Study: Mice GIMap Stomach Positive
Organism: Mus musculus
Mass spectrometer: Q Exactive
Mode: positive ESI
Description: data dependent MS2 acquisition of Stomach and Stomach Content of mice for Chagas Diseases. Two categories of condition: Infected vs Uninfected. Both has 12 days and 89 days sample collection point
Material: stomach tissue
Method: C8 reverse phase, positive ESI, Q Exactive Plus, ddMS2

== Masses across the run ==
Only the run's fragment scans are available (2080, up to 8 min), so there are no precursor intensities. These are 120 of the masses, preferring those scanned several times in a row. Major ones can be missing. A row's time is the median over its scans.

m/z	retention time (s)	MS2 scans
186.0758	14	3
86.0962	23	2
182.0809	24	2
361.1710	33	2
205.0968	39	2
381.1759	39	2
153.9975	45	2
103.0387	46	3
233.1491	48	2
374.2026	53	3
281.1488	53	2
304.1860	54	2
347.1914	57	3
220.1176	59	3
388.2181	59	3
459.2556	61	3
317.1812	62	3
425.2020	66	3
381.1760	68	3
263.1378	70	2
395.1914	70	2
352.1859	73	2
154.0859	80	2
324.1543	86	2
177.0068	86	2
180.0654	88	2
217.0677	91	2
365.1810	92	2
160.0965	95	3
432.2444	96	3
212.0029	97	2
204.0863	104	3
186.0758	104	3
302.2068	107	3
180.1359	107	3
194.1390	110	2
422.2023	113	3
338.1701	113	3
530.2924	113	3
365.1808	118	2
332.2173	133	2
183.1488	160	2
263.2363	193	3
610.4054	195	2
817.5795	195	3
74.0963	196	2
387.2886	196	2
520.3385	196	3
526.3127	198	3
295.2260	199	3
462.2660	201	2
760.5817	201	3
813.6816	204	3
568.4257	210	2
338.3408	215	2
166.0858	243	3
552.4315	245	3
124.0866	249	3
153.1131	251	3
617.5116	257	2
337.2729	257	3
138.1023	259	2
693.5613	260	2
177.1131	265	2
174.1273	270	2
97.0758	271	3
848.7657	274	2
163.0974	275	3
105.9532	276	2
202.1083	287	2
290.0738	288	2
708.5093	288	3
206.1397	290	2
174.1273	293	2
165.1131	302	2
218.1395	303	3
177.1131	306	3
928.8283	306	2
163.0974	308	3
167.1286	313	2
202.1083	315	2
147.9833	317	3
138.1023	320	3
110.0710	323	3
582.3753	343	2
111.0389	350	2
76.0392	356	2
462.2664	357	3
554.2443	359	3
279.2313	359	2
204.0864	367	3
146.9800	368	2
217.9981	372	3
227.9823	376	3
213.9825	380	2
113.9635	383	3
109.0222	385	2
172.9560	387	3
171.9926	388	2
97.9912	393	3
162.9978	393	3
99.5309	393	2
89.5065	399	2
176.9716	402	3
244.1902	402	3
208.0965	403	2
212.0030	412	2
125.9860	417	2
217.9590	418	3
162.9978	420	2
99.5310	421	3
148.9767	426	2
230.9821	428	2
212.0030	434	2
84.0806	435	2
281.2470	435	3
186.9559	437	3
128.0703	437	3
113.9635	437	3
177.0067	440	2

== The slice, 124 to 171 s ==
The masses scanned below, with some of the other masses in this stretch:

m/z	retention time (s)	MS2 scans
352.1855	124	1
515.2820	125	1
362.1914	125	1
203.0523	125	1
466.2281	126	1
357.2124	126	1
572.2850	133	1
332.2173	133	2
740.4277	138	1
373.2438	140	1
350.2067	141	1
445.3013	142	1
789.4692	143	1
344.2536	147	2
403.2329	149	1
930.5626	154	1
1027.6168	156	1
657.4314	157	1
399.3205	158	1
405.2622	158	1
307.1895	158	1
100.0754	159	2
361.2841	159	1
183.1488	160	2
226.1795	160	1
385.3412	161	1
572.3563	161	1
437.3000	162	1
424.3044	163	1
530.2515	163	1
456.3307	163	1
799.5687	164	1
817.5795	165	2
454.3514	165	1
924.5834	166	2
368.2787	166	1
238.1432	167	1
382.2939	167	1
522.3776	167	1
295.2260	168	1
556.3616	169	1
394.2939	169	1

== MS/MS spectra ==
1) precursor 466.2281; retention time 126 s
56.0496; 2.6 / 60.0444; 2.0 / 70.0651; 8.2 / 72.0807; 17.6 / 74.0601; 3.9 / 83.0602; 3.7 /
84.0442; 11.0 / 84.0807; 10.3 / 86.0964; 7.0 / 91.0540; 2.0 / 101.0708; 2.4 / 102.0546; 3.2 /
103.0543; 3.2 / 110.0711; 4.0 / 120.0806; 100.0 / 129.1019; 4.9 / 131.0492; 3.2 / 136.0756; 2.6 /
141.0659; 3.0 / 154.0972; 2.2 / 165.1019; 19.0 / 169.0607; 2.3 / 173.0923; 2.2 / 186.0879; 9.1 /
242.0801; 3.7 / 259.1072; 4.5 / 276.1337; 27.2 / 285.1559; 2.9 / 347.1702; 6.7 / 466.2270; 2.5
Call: By mass alone: 165.1019 C9H13N2O+, 120.0806 C8H10N+, 86.0964 C5H12N+, 84.0807 C5H10N+, 84.0442 C4H6NO+, 72.0807 C4H10N+, 70.0651 C4H8N+. Candidate ion formulas, none certain: C21H32N5O7+ 0.24. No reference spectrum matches.

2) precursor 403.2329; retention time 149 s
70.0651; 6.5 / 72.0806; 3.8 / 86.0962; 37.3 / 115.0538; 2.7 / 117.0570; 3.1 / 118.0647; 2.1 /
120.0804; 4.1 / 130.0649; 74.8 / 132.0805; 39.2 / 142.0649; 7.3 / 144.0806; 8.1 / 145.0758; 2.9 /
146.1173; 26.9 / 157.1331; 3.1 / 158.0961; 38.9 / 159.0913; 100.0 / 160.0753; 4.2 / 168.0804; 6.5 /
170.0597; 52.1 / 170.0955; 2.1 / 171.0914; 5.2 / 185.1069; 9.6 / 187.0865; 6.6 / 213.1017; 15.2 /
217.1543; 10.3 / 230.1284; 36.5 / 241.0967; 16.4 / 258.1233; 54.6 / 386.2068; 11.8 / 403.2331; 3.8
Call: Ion C21H31N4O4+, likely [M+H]+ of C21H30N4O4; structure open. Estimated probability 1.00.
Peak formulas, by exact mass: 70.0651 C4H8N+ | 86.0962 C5H12N+ | 120.0804 C8H10N+ | 130.0649 C9H8N+ | 132.0805 C9H10N+ | 142.0649 C10H8N+ | 144.0806 C10H10N+ | 146.1173 C7H16NO2+ | 158.0961 C11H12N+ | 159.0913 C10H11N2+ | 160.0753 C10H10NO+ | 168.0804 C12H10N+ | 170.0597 C11H8NO+ | 171.0914 C11H11N2+ | 185.1069 C12H13N2+ | 187.0865 C11H11N2O+ | 213.1017 C13H13N2O+ (C8H18N2O3 lost) | 217.1543 C10H21N2O3+ (C11H10N2O lost) | 230.1284 C13H16N3O+ (C8H15NO3 lost) | 241.0967 C14H13N2O2+ (C7H18N2O2 lost) | 258.1233 C14H16N3O2+ (C7H15NO2 lost) | 386.2068 C21H28N3O4+ (NH3 lost) | 403.2331 precursor
Candidates for C21H30N4O4 [M+H]+, with the chance of each: COC(=O)C(CC(C)C)NC(=O)C(C)NC(=O)C(N)Cc1c[nH]c2ccccc12, p=0.43 | other, p=0.57

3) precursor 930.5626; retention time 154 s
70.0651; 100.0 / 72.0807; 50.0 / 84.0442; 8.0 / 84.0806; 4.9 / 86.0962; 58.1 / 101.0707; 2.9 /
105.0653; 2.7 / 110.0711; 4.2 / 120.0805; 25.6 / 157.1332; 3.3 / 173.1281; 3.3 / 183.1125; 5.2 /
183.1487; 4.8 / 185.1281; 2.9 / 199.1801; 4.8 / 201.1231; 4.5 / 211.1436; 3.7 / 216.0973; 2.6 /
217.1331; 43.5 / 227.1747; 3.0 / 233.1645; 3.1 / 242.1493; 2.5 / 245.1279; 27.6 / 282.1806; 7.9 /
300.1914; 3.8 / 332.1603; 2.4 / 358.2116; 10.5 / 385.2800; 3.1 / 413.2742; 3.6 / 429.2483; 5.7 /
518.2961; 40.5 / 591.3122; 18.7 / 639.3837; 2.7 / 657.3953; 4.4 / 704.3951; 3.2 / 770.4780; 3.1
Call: Ion C46H76N9O11+, likely [M+H]+ of C46H75N9O11; structure open. Estimated probability 0.89.
Peak formulas, by exact mass: 70.0651 C4H8N+ | 72.0807 C4H10N+ | 84.0442 C4H6NO+ | 84.0806 C5H10N+ | 86.0962 C5H12N+ | 110.0711 C5H8N3+ | 120.0805 C8H10N+ | 183.1125 C9H15N2O2+ | 183.1487 C10H19N2O+ | 199.1801 C11H23N2O+ | 201.1231 C9H17N2O3+ | 217.1331 C13H17N2O+ | 245.1279 C14H17N2O2+ | 282.1806 C14H24N3O3+ | 358.2116 C20H28N3O3+ | 591.3122 C28H43N6O8+

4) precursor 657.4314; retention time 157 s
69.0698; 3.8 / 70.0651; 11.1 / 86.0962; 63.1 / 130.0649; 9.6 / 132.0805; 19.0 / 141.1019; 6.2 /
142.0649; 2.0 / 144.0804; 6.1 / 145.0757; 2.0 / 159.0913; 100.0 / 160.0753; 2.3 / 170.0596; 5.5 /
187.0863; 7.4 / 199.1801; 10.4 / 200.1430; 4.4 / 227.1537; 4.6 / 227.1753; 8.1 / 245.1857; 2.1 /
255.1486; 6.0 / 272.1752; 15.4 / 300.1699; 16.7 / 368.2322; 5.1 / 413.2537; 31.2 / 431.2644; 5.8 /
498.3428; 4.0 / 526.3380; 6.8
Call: Ion C35H57N6O6+, likely [M+H]+ of C35H56N6O6; structure open. Estimated probability 0.99.
Peak formulas, by exact mass: 70.0651 C4H8N+ | 86.0962 C5H12N+ | 130.0649 C9H8N+ | 132.0805 C9H10N+ | 141.1019 C7H13N2O+ | 144.0804 C10H10N+ | 159.0913 C10H11N2+ | 170.0596 C11H8NO+ | 187.0863 C11H11N2O+ | 199.1801 C11H23N2O+ | 200.1430 C14H18N+ | 227.1537 C15H19N2+ | 227.1753 C12H23N2O2+ | 255.1486 C16H19N2O+ | 272.1752 C16H22N3O+ | 300.1699 C17H22N3O2+ | 368.2322 C22H30N3O2+ | 413.2537 C23H33N4O3+ | 431.2644 C23H35N4O4+ | 526.3380 C29H44N5O4+ (C6H13NO2 lost)

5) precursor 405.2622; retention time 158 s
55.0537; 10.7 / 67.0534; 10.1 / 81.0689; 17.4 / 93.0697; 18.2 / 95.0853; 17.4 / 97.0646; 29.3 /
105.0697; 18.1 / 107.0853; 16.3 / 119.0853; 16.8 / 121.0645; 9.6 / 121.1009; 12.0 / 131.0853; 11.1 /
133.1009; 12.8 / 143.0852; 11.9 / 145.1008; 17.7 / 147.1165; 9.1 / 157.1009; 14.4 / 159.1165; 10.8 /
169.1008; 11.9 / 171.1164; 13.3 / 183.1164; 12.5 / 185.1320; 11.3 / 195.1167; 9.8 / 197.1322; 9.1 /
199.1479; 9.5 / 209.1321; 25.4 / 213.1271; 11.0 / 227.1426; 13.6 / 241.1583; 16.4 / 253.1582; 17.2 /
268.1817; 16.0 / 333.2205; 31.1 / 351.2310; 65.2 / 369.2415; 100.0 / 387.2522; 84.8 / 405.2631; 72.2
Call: Ion C24H37O5+, likely [M+H]+ of C24H36O5; structure open. Estimated probability 0.82.
Peak formulas, by exact mass: 55.0537 C4H7+ | 67.0534 C5H7+ | 81.0689 C6H9+ | 93.0697 C7H9+ | 95.0853 C7H11+ | 97.0646 C6H9O+ | 105.0697 C8H9+ | 107.0853 C8H11+ | 119.0853 C9H11+ | 121.0645 C8H9O+ | 121.1009 C9H13+ | 131.0853 C10H11+ | 133.1009 C10H13+ | 143.0852 C11H11+ | 145.1008 C11H13+ | 147.1165 C11H15+ | 157.1009 C12H13+ | 159.1165 C12H15+ | 169.1008 C13H13+ | 171.1164 C13H15+ | 183.1164 C14H15+ | 185.1320 C14H17+ | 195.1167 C15H15+ | 197.1322 C15H17+ | 199.1479 C15H19+ | 209.1321 C16H17+ | 213.1271 C15H17O+ (C9H20O4 lost) | 227.1426 C16H19O+ (C8H18O4 lost) | 241.1583 C17H21O+ (C7H16O4 lost) | 268.1817 C19H24O+• | 333.2205 C24H29O+ | 351.2310 C24H31O2+ (3 H2O lost) | 369.2415 C24H33O3+ (2 H2O lost) | 387.2522 C24H35O4+ (H2O lost) | 405.2631 precursor
Candidates for C24H36O5 [M+H]+, with the chance of each: 12alpha-hydroxy-3,7-diketocholanic acid, CC(CCC(=O)O)C1CCC2C3C(=O)CC4CC(=O)CCC4(C)C3CC(O)C12C, p=0.15 | 3alpha,12alpha-Dihydroxy-6-oxo-5beta-chol-7-en-24-oic Acid, CC(CCC(=O)O)C1CCC2C3=CC(=O)C4CC(O)CCC4(C)C3CC(O)C21C, p=0.09 | 6,7-diketolithocholic acid, CC(CCC(=O)O)C1CCC2C3C(=O)C(=O)C4CC(O)CCC4(C)C3CCC12C, p=0.04 | 3alpha-Hydroxy-1,7-dioxo-5beta-cholan-24-oic Acid, CC(CCC(=O)O)C1CCC2C3C(=O)CC4CC(O)CC(=O)C4(C)C3CCC12C, p=0.04 | 2beta,3beta-Dihydroxy-6-oxo-5alpha-chol-7-en-24-oic acid, CC(CCC(=O)O)C1CCC2C3=CC(=O)C4CC(O)C(O)CC4(C)C3CCC21C, p=0.03 | other, p=0.65

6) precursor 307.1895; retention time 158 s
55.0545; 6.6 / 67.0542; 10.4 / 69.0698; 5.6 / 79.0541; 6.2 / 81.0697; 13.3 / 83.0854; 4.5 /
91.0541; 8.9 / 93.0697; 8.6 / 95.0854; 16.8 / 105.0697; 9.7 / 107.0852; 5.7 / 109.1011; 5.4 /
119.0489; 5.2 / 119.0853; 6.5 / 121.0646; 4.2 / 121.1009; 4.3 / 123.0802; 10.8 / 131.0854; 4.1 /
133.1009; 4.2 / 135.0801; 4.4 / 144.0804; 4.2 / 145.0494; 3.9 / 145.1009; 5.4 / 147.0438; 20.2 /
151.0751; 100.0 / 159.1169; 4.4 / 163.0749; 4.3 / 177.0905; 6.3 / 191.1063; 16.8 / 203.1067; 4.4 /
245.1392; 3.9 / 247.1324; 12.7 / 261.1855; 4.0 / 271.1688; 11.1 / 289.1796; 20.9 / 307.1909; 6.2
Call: The ion is C18H27O4+. Estimated probability 1.00.
Peak formulas, by exact mass: 55.0545 C4H7+ | 67.0542 C5H7+ | 69.0698 C5H9+ | 79.0541 C6H7+ | 81.0697 C6H9+ | 83.0854 C6H11+ | 91.0541 C7H7+ | 93.0697 C7H9+ | 95.0854 C7H11+ | 105.0697 C8H9+ | 107.0852 C8H11+ | 109.1011 C8H13+ (C10H14O4 lost) | 119.0489 C8H7O+ (C10H20O3 lost) | 119.0853 C9H11+ (C9H16O4 lost) | 121.0646 C8H9O+ (C10H18O3 lost) | 121.1009 C9H13+ (C9H14O4 lost) | 123.0802 C8H11O+ (C10H16O3 lost) | 131.0854 C10H11+ (C8H16O4 lost) | 133.1009 C10H13+ (C8H14O4 lost) | 135.0801 C9H11O+ (C9H16O3 lost) | 145.1009 C11H13+ (C7H14O4 lost) | 147.0438 C9H7O2+ (C9H20O2 lost) | 151.0751 C9H11O2+ (C9H16O2 lost) | 159.1169 C12H15+ (C6H12O4 lost) | 163.0749 C10H11O2+ (C8H16O2 lost) | 177.0905 C11H13O2+ (C7H14O2 lost) | 191.1063 C12H15O2+ (C6H12O2 lost) | 203.1067 C13H15O2+ (C5H12O2 lost) | 247.1324 C15H19O3+ (C3H8O lost) | 271.1688 C18H23O2+ (2 H2O lost) | 289.1796 C18H25O3+ (H2O lost) | 307.1909 precursor

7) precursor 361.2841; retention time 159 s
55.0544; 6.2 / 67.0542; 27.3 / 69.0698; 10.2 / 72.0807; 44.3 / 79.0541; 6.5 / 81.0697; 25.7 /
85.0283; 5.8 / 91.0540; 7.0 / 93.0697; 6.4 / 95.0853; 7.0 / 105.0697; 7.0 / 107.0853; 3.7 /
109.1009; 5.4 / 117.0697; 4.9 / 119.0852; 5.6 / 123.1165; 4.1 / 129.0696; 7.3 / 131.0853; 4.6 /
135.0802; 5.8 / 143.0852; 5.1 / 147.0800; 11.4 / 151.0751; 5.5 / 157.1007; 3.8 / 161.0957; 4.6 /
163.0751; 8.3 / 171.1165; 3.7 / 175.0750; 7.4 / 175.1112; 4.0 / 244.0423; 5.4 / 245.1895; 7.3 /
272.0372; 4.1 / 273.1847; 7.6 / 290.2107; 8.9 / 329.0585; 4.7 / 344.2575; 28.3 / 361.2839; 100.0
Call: Best ion formula, uncertain: C22H37N2O2+. Estimated probability 0.52.
Peak formulas, by exact mass: 55.0544 C4H7+ | 67.0542 C5H7+ | 69.0698 C5H9+ | 72.0807 C4H10N+ | 79.0541 C6H7+ | 81.0697 C6H9+ | 85.0283 C4H5O2+ | 91.0540 C7H7+ | 93.0697 C7H9+ | 95.0853 C7H11+ | 105.0697 C8H9+ | 107.0853 C8H11+ | 109.1009 C8H13+ | 117.0697 C9H9+ | 119.0852 C9H11+ | 123.1165 C9H15+ | 129.0696 C10H9+ | 131.0853 C10H11+ | 135.0802 C9H11O+ | 143.0852 C11H11+ | 147.0800 C10H11O+ | 151.0751 C9H11O2+ | 157.1007 C12H13+ | 161.0957 C11H13O+ | 163.0751 C10H11O2+ (C12H26N2 lost) | 171.1165 C13H15+ (C9H22N2O2 lost) | 175.0750 C11H11O2+ (C11H26N2 lost) | 175.1112 C12H15O+ (C10H22N2O lost) | 245.1895 C17H25O+ (C5H12N2O lost) | 273.1847 C18H25O2+ (C4H12N2 lost) | 290.2107 C18H28NO2+ (C4H9N lost) | 344.2575 C22H34NO2+ (NH3 lost) | 361.2839 precursor

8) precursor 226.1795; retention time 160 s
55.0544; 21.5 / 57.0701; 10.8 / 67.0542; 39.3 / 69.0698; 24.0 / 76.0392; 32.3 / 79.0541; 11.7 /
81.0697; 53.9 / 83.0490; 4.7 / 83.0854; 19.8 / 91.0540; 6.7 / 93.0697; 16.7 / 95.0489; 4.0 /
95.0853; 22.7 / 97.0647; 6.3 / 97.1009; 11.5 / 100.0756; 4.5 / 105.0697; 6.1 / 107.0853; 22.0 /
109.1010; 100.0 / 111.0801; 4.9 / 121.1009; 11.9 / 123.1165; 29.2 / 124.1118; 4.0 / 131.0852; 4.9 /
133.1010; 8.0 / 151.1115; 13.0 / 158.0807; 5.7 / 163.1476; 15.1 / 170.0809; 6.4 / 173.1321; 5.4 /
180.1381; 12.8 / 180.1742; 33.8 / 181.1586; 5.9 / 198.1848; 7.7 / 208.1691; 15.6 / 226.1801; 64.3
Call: The ion is C13H24NO2+. Estimated probability 0.99.
Peak formulas, by exact mass: 55.0544 C4H7+ (C9H17NO2 lost) | 57.0701 C4H9+ (C9H15NO2 lost) | 67.0542 C5H7+ (C8H17NO2 lost) | 69.0698 C5H9+ (C8H15NO2 lost) | 76.0392 C2H6NO2+ (C11H18 lost) | 79.0541 C6H7+ (C7H17NO2 lost) | 81.0697 C6H9+ (C7H15NO2 lost) | 83.0490 C5H7O+ (C8H17NO lost) | 83.0854 C6H11+ (C7H13NO2 lost) | 91.0540 C7H7+ | 93.0697 C7H9+ (C6H15NO2 lost) | 95.0489 C6H7O+ (C7H17NO lost) | 95.0853 C7H11+ (C6H13NO2 lost) | 97.0647 C6H9O+ (C7H15NO lost) | 97.1009 C7H13+ (C6H11NO2 lost) | 100.0756 C5H10NO+ (C8H14O lost) | 105.0697 C8H9+ | 107.0853 C8H11+ (C5H13NO2 lost) | 109.1010 C8H13+ (C5H11NO2 lost) | 111.0801 C7H11O+ (C6H13NO lost) | 121.1009 C9H13+ (C4H11NO2 lost) | 123.1165 C9H15+ (C4H9NO2 lost) | 124.1118 C8H14N+ (C5H10O2 lost) | 131.0852 C10H11+ | 133.1010 C10H13+ | 151.1115 C10H15O+ (C3H9NO lost) | 163.1476 C12H19+ (CH5NO2 lost) | 173.1321 C13H17+ (2 H2O + NH3 lost) | 180.1381 C11H18NO+ (C2H6O lost) | 180.1742 C12H22N+ (CH2O2 lost) | 181.1586 C12H21O+ (CH3NO lost) | 198.1848 C12H24NO+ (CO lost) | 208.1691 C13H22NO+ (H2O lost) | 226.1801 precursor

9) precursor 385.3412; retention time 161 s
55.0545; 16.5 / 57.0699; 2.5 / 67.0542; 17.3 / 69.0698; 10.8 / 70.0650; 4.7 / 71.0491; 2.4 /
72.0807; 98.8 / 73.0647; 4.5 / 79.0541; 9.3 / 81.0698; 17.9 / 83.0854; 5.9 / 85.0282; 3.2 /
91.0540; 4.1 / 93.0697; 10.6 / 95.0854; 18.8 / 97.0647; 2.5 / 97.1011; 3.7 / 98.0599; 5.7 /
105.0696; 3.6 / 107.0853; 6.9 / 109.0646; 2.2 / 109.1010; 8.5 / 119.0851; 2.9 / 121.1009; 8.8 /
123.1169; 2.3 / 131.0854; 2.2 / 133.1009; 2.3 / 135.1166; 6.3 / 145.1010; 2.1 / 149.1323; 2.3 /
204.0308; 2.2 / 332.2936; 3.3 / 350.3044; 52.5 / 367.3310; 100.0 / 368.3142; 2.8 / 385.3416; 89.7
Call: Ion C22H45N2O3+, likely [M+H]+ of C22H44N2O3; structure open. Estimated probability 0.99.
Peak formulas, by exact mass: 55.0545 C4H7+ | 67.0542 C5H7+ | 69.0698 C5H9+ | 70.0650 C4H8N+ | 72.0807 C4H10N+ | 73.0647 C4H9O+ | 79.0541 C6H7+ | 81.0698 C6H9+ | 83.0854 C6H11+ | 91.0540 C7H7+ | 93.0697 C7H9+ | 95.0854 C7H11+ | 98.0599 C5H8NO+ | 107.0853 C8H11+ | 109.1010 C8H13+ | 121.1009 C9H13+ | 135.1166 C10H15+ | 350.3044 C22H40NO2+ (H2O + NH3 lost) | 367.3310 C22H43N2O2+ (H2O lost) | 385.3416 precursor

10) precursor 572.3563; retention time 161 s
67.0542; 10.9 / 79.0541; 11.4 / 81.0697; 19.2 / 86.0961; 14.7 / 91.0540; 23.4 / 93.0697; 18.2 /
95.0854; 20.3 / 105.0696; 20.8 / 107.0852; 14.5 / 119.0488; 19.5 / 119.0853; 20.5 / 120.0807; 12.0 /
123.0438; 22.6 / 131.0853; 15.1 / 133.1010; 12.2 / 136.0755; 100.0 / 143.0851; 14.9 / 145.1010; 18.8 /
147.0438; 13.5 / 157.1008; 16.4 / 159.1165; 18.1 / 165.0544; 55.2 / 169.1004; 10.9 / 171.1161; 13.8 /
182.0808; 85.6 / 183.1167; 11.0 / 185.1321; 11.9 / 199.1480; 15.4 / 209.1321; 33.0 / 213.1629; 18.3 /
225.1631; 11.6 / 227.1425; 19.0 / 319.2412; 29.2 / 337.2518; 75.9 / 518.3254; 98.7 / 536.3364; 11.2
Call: C33H49NO7, seen as [M+H]+. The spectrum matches Tyr-CA, CC(CCC(=O)NC(Cc1ccc(O)cc1)C(=O)O)C1CCC2C3C(O)CC4CC(O)CCC4(C)C3CC(O)C12C (MSI level 2).
Peak formulas, by exact mass: 81.0697 C6H9+ | 91.0540 C7H7+ benzyl/tropylium | 95.0854 C7H11+ | 105.0696 C8H9+ | 107.0852 C8H11+ | 119.0488 C8H7O+ | 119.0853 C9H11+ | 123.0438 C7H7O2+ | 131.0853 C10H11+ | 133.1010 C10H13+ | 136.0755 C8H10NO+ tyrosine immonium | 143.0851 C11H11+ | 145.1010 C11H13+ | 147.0438 C9H7O2+ | 157.1008 C12H13+ | 159.1165 C12H15+ | 165.0544 C9H9O3+ (*C(Cc1ccc(O)cc1)C(=O)O) | 171.1161 C13H15+ | 182.0808 C9H12NO3+ (*NC(Cc1ccc(O)cc1)C(=O)O) | 183.1167 C14H15+ | 185.1321 C14H17+ | 199.1480 C15H19+ | 209.1321 C16H17+ | 213.1629 C16H21+ | 225.1631 C17H21+ | 227.1425 C16H19O+ | 319.2412 C24H31+ | 337.2518 C24H33O+ | 518.3254 C33H44NO4+ (3 H2O lost) | 536.3364 C33H46NO5+ (2 H2O lost)

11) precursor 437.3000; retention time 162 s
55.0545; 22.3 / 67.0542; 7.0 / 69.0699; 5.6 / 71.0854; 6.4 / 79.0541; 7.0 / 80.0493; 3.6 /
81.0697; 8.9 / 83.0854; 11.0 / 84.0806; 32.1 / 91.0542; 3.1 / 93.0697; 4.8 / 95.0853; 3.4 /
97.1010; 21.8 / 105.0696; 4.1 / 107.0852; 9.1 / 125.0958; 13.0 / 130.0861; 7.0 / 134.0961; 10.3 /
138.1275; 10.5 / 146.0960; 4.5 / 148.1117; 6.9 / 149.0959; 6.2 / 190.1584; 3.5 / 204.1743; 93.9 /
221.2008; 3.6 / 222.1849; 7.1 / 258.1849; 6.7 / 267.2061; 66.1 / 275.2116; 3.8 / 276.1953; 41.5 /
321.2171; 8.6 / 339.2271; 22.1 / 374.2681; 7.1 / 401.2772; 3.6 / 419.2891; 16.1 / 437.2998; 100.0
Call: Best ion formula, uncertain: C24H41N2O5+. Estimated probability 0.64.
Peak formulas, by exact mass: 55.0545 C4H7+ | 67.0542 C5H7+ | 69.0699 C5H9+ | 71.0854 C5H11+ | 79.0541 C6H7+ | 81.0697 C6H9+ | 83.0854 C6H11+ | 84.0806 C5H10N+ | 93.0697 C7H9+ | 97.1010 C7H13+ | 105.0696 C8H9+ | 107.0852 C8H11+ | 125.0958 C8H13O+ | 130.0861 C6H12NO2+ | 134.0961 C9H12N+ | 138.1275 C9H16N+ | 146.0960 C10H12N+ | 148.1117 C10H14N+ | 149.0959 C10H13O+ | 204.1743 C14H22N+ | 222.1849 C14H24NO+ | 258.1849 C17H24NO+ (C7H17NO4 lost) | 267.2061 C15H27N2O2+ (C9H14O3 lost) | 276.1953 C17H26NO2+ (C7H15NO3 lost) | 321.2171 C18H29N2O3+ (C6H12O2 lost) | 339.2271 C18H31N2O4+ (C6H10O lost) | 374.2681 C23H36NO3+ (CH5NO2 lost) | 419.2891 C24H39N2O4+ (H2O lost) | 437.2998 precursor

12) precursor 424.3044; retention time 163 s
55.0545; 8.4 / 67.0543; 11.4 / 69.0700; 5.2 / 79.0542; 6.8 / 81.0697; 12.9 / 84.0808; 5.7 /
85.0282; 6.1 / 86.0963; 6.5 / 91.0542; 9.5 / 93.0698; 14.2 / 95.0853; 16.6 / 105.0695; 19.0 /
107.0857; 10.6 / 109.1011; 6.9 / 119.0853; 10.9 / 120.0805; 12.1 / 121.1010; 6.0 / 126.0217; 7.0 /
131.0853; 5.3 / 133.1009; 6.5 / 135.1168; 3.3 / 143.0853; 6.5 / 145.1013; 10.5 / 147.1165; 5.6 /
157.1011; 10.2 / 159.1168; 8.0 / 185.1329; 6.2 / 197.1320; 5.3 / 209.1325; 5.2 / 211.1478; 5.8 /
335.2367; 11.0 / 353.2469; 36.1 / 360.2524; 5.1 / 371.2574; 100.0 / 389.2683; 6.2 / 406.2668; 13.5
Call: The ion is C24H42NO5+. Estimated probability 1.00.
Peak formulas, by exact mass: 55.0545 C4H7+ | 67.0543 C5H7+ | 69.0700 C5H9+ | 79.0542 C6H7+ | 81.0697 C6H9+ | 85.0282 C4H5O2+ | 91.0542 C7H7+ | 93.0698 C7H9+ | 95.0853 C7H11+ | 105.0695 C8H9+ | 107.0857 C8H11+ | 109.1011 C8H13+ | 119.0853 C9H11+ | 121.1010 C9H13+ | 131.0853 C10H11+ | 133.1009 C10H13+ | 143.0853 C11H11+ | 145.1013 C11H13+ | 147.1165 C11H15+ | 157.1011 C12H13+ | 159.1168 C12H15+ | 185.1329 C14H17+ | 197.1320 C15H17+ | 209.1325 C16H17+ | 211.1478 C16H19+ | 335.2367 C24H31O+ | 353.2469 C24H33O2+ | 360.2524 C22H34NO3+ | 371.2574 C24H35O3+ (2 H2O + NH3 lost) | 389.2683 C24H37O4+ (H2O + NH3 lost)

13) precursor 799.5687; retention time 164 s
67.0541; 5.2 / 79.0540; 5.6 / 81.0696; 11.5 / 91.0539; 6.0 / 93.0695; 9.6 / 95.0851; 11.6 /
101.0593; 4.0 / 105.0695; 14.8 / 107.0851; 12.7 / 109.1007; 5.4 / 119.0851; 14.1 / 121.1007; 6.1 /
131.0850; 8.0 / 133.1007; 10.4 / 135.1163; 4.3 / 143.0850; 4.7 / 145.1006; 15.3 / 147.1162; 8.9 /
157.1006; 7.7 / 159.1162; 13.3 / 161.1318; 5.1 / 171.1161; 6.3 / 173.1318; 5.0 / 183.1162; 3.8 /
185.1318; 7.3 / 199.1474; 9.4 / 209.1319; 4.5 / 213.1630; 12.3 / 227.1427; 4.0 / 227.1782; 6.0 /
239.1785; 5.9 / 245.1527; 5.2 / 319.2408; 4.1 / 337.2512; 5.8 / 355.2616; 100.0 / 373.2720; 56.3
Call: The ion is C48H79O9+. Another ion of the same compound would help confirm this. Estimated probability 0.91.
Peak formulas, by exact mass: 67.0541 C5H7+ | 79.0540 C6H7+ | 81.0696 C6H9+ | 91.0539 C7H7+ | 93.0695 C7H9+ | 95.0851 C7H11+ | 101.0593 C5H9O2+ | 105.0695 C8H9+ | 107.0851 C8H11+ | 109.1007 C8H13+ | 119.0851 C9H11+ | 121.1007 C9H13+ | 131.0850 C10H11+ | 133.1007 C10H13+ | 135.1163 C10H15+ | 143.0850 C11H11+ | 145.1006 C11H13+ | 147.1162 C11H15+ | 157.1006 C12H13+ | 159.1162 C12H15+ | 161.1318 C12H17+ | 171.1161 C13H15+ | 173.1318 C13H17+ | 185.1318 C14H17+ | 199.1474 C15H19+ | 209.1319 C16H17+ | 213.1630 C16H21+ | 227.1427 C16H19O+ | 227.1782 C17H23+ | 239.1785 C18H23+ | 245.1527 C16H21O2+ | 319.2408 C24H31+ | 337.2512 C24H33O+ | 355.2616 C24H35O2+ | 373.2720 C24H37O3+

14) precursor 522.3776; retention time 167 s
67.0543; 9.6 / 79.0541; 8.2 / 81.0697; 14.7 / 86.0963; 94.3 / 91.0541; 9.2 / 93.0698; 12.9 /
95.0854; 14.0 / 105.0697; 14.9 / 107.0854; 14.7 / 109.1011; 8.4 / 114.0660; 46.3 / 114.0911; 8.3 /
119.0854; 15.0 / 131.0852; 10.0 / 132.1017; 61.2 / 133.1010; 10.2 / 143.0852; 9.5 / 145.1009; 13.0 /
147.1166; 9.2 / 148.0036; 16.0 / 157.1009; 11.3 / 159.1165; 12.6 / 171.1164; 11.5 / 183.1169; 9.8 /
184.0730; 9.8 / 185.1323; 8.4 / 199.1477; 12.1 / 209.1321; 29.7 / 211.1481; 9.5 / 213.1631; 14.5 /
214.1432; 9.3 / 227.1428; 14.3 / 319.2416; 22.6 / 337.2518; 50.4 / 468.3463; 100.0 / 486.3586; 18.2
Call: [M+H]+ of C30H51NO6: Leucocholic acid, CC(C)CC(NC(=O)CCC(C)C1CCC2C3C(O)CC4CC(O)CCC4(C)C3CC(O)C12C)C(=O)O, or an isomer much like it. Estimated probability 0.91. Likely class: Steroids and steroid derivatives.
Peak formulas, by exact mass: 67.0543 C5H7+ | 79.0541 C6H7+ | 81.0697 C6H9+ | 86.0963 C5H12N+ | 91.0541 C7H7+ | 93.0698 C7H9+ | 95.0854 C7H11+ | 105.0697 C8H9+ | 107.0854 C8H11+ | 109.1011 C8H13+ | 114.0911 C6H12NO+ | 119.0854 C9H11+ | 131.0852 C10H11+ | 132.1017 C6H14NO2+ | 133.1010 C10H13+ | 143.0852 C11H11+ | 145.1009 C11H13+ | 147.1166 C11H15+ | 157.1009 C12H13+ | 159.1165 C12H15+ | 171.1164 C13H15+ | 183.1169 C14H15+ | 185.1323 C14H17+ | 199.1477 C15H19+ | 209.1321 C16H17+ | 211.1481 C16H19+ | 213.1631 C16H21+ | 214.1432 C11H20NO3+ | 227.1428 C16H19O+ | 468.3463 C30H46NO3+ (3 H2O lost) | 486.3586 C30H48NO4+ (2 H2O lost)

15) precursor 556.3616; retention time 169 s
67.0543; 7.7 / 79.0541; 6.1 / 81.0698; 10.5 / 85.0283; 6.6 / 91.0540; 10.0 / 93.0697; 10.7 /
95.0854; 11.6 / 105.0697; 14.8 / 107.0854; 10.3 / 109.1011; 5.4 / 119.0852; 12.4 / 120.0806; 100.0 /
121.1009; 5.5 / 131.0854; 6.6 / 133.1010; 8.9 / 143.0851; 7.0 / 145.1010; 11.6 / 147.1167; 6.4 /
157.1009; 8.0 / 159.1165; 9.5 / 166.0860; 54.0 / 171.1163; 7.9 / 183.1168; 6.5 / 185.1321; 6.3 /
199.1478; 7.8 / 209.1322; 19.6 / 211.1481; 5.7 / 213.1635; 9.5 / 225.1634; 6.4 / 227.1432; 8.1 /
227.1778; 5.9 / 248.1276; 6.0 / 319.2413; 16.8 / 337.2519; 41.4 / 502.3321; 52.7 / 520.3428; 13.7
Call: C33H49NO6, seen as [M+H]+. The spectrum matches Phe-CA, CC(CCC(=O)NC(Cc1ccccc1)C(=O)O)C1CCC2C3C(O)CC4CC(O)CCC4(C)C3CC(O)C12C (MSI level 2). Regioisomers cannot be ruled out by MS2.
Peak formulas, by exact mass: 81.0698 C6H9+ | 93.0697 C7H9+ (*Cc1ccccc1) | 95.0854 C7H11+ | 105.0697 C8H9+ | 107.0854 C8H11+ | 109.1011 C8H13+ | 119.0852 C9H11+ | 120.0806 C8H10N+ phenylalanine immonium | 121.1009 C9H13+ | 131.0854 C10H11+ | 133.1010 C10H13+ | 143.0851 C11H11+ | 145.1010 C11H13+ | 147.1167 C11H15+ | 157.1009 C12H13+ | 159.1165 C12H15+ | 166.0860 C9H12NO2+ (*NC(Cc1ccccc1)C(=O)O) | 171.1163 C13H15+ | 183.1168 C14H15+ | 185.1321 C14H17+ | 199.1478 C15H19+ | 209.1322 C16H17+ | 211.1481 C16H19+ | 213.1635 C16H21+ | 225.1634 C17H21+ | 227.1432 C16H19O+ | 248.1276 C14H18NO3+ (*C(C)CCC(=O)NC(Cc1ccccc1)C(=O)O) | 319.2413 C24H31+ | 337.2519 C24H33O+ | 502.3321 C33H44NO3+ (3 H2O lost) | 520.3428 C33H46NO4+ (2 H2O lost)

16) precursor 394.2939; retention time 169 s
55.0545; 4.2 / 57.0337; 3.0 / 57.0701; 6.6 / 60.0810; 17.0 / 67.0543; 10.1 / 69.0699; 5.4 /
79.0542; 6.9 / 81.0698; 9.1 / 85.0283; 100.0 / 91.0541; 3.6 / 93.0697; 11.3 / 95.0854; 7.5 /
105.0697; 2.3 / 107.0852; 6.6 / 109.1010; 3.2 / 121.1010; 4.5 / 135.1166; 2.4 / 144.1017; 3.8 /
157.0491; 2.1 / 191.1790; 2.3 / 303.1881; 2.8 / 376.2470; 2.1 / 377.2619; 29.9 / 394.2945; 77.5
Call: acylcarnitine; CAR 16:3; C23H39NO4; [M+H]+.
Peak formulas, by exact mass: 55.0545 C4H7+ | 57.0701 C4H9+ | 60.0810 C3H10N+ | 67.0543 C5H7+ | 69.0699 C5H9+ | 79.0542 C6H7+ | 81.0698 C6H9+ | 85.0283 C4H5O2+ | 93.0697 C7H9+ | 95.0854 C7H11+ | 107.0852 C8H11+ | 121.1010 C9H13+ | 394.2945 precursor

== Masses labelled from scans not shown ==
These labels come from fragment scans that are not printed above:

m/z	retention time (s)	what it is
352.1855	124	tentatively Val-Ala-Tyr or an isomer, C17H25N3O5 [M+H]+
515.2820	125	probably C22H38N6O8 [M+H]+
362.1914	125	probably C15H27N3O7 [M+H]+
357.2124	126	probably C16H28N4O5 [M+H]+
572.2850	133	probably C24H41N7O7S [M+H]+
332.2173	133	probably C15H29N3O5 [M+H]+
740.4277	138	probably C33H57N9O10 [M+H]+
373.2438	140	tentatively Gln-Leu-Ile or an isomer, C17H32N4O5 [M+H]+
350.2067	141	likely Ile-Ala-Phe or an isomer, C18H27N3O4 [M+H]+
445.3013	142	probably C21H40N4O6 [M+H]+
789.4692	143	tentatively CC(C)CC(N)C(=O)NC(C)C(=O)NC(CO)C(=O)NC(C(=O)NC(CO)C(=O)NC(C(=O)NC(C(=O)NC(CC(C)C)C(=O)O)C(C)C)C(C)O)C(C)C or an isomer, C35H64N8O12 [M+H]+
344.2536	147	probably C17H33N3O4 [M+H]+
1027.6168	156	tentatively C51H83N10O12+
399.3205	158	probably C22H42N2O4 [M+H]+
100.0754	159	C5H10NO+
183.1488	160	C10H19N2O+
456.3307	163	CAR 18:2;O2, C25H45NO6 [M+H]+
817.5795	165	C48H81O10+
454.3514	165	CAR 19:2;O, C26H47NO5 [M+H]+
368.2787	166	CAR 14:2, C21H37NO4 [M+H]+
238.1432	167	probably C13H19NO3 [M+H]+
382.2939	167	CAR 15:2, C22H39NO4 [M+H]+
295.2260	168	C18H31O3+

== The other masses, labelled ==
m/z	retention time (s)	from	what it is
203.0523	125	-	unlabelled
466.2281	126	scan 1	unlabelled
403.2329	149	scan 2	probably C21H30N4O4 [M+H]+
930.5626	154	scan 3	probably C46H75N9O11 [M+H]+
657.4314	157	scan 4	probably C35H56N6O6 [M+H]+
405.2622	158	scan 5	probably C24H36O5 [M+H]+
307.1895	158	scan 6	C18H27O4+
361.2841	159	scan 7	tentatively C22H37N2O2+
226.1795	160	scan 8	C13H24NO2+
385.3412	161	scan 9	probably C22H44N2O3 [M+H]+
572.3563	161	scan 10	putatively Tyr-CA, C33H49NO7 [M+H]+
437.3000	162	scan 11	tentatively C24H41N2O5+
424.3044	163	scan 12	C24H42NO5+
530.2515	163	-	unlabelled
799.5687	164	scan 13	probably C48H79O9+
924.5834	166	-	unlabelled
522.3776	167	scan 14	Leucocholic acid or an isomer, C30H51NO6 [M+H]+
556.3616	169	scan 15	putatively Phe-CA, C33H49NO6 [M+H]+
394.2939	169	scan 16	CAR 16:3, C23H39NO4 [M+H]+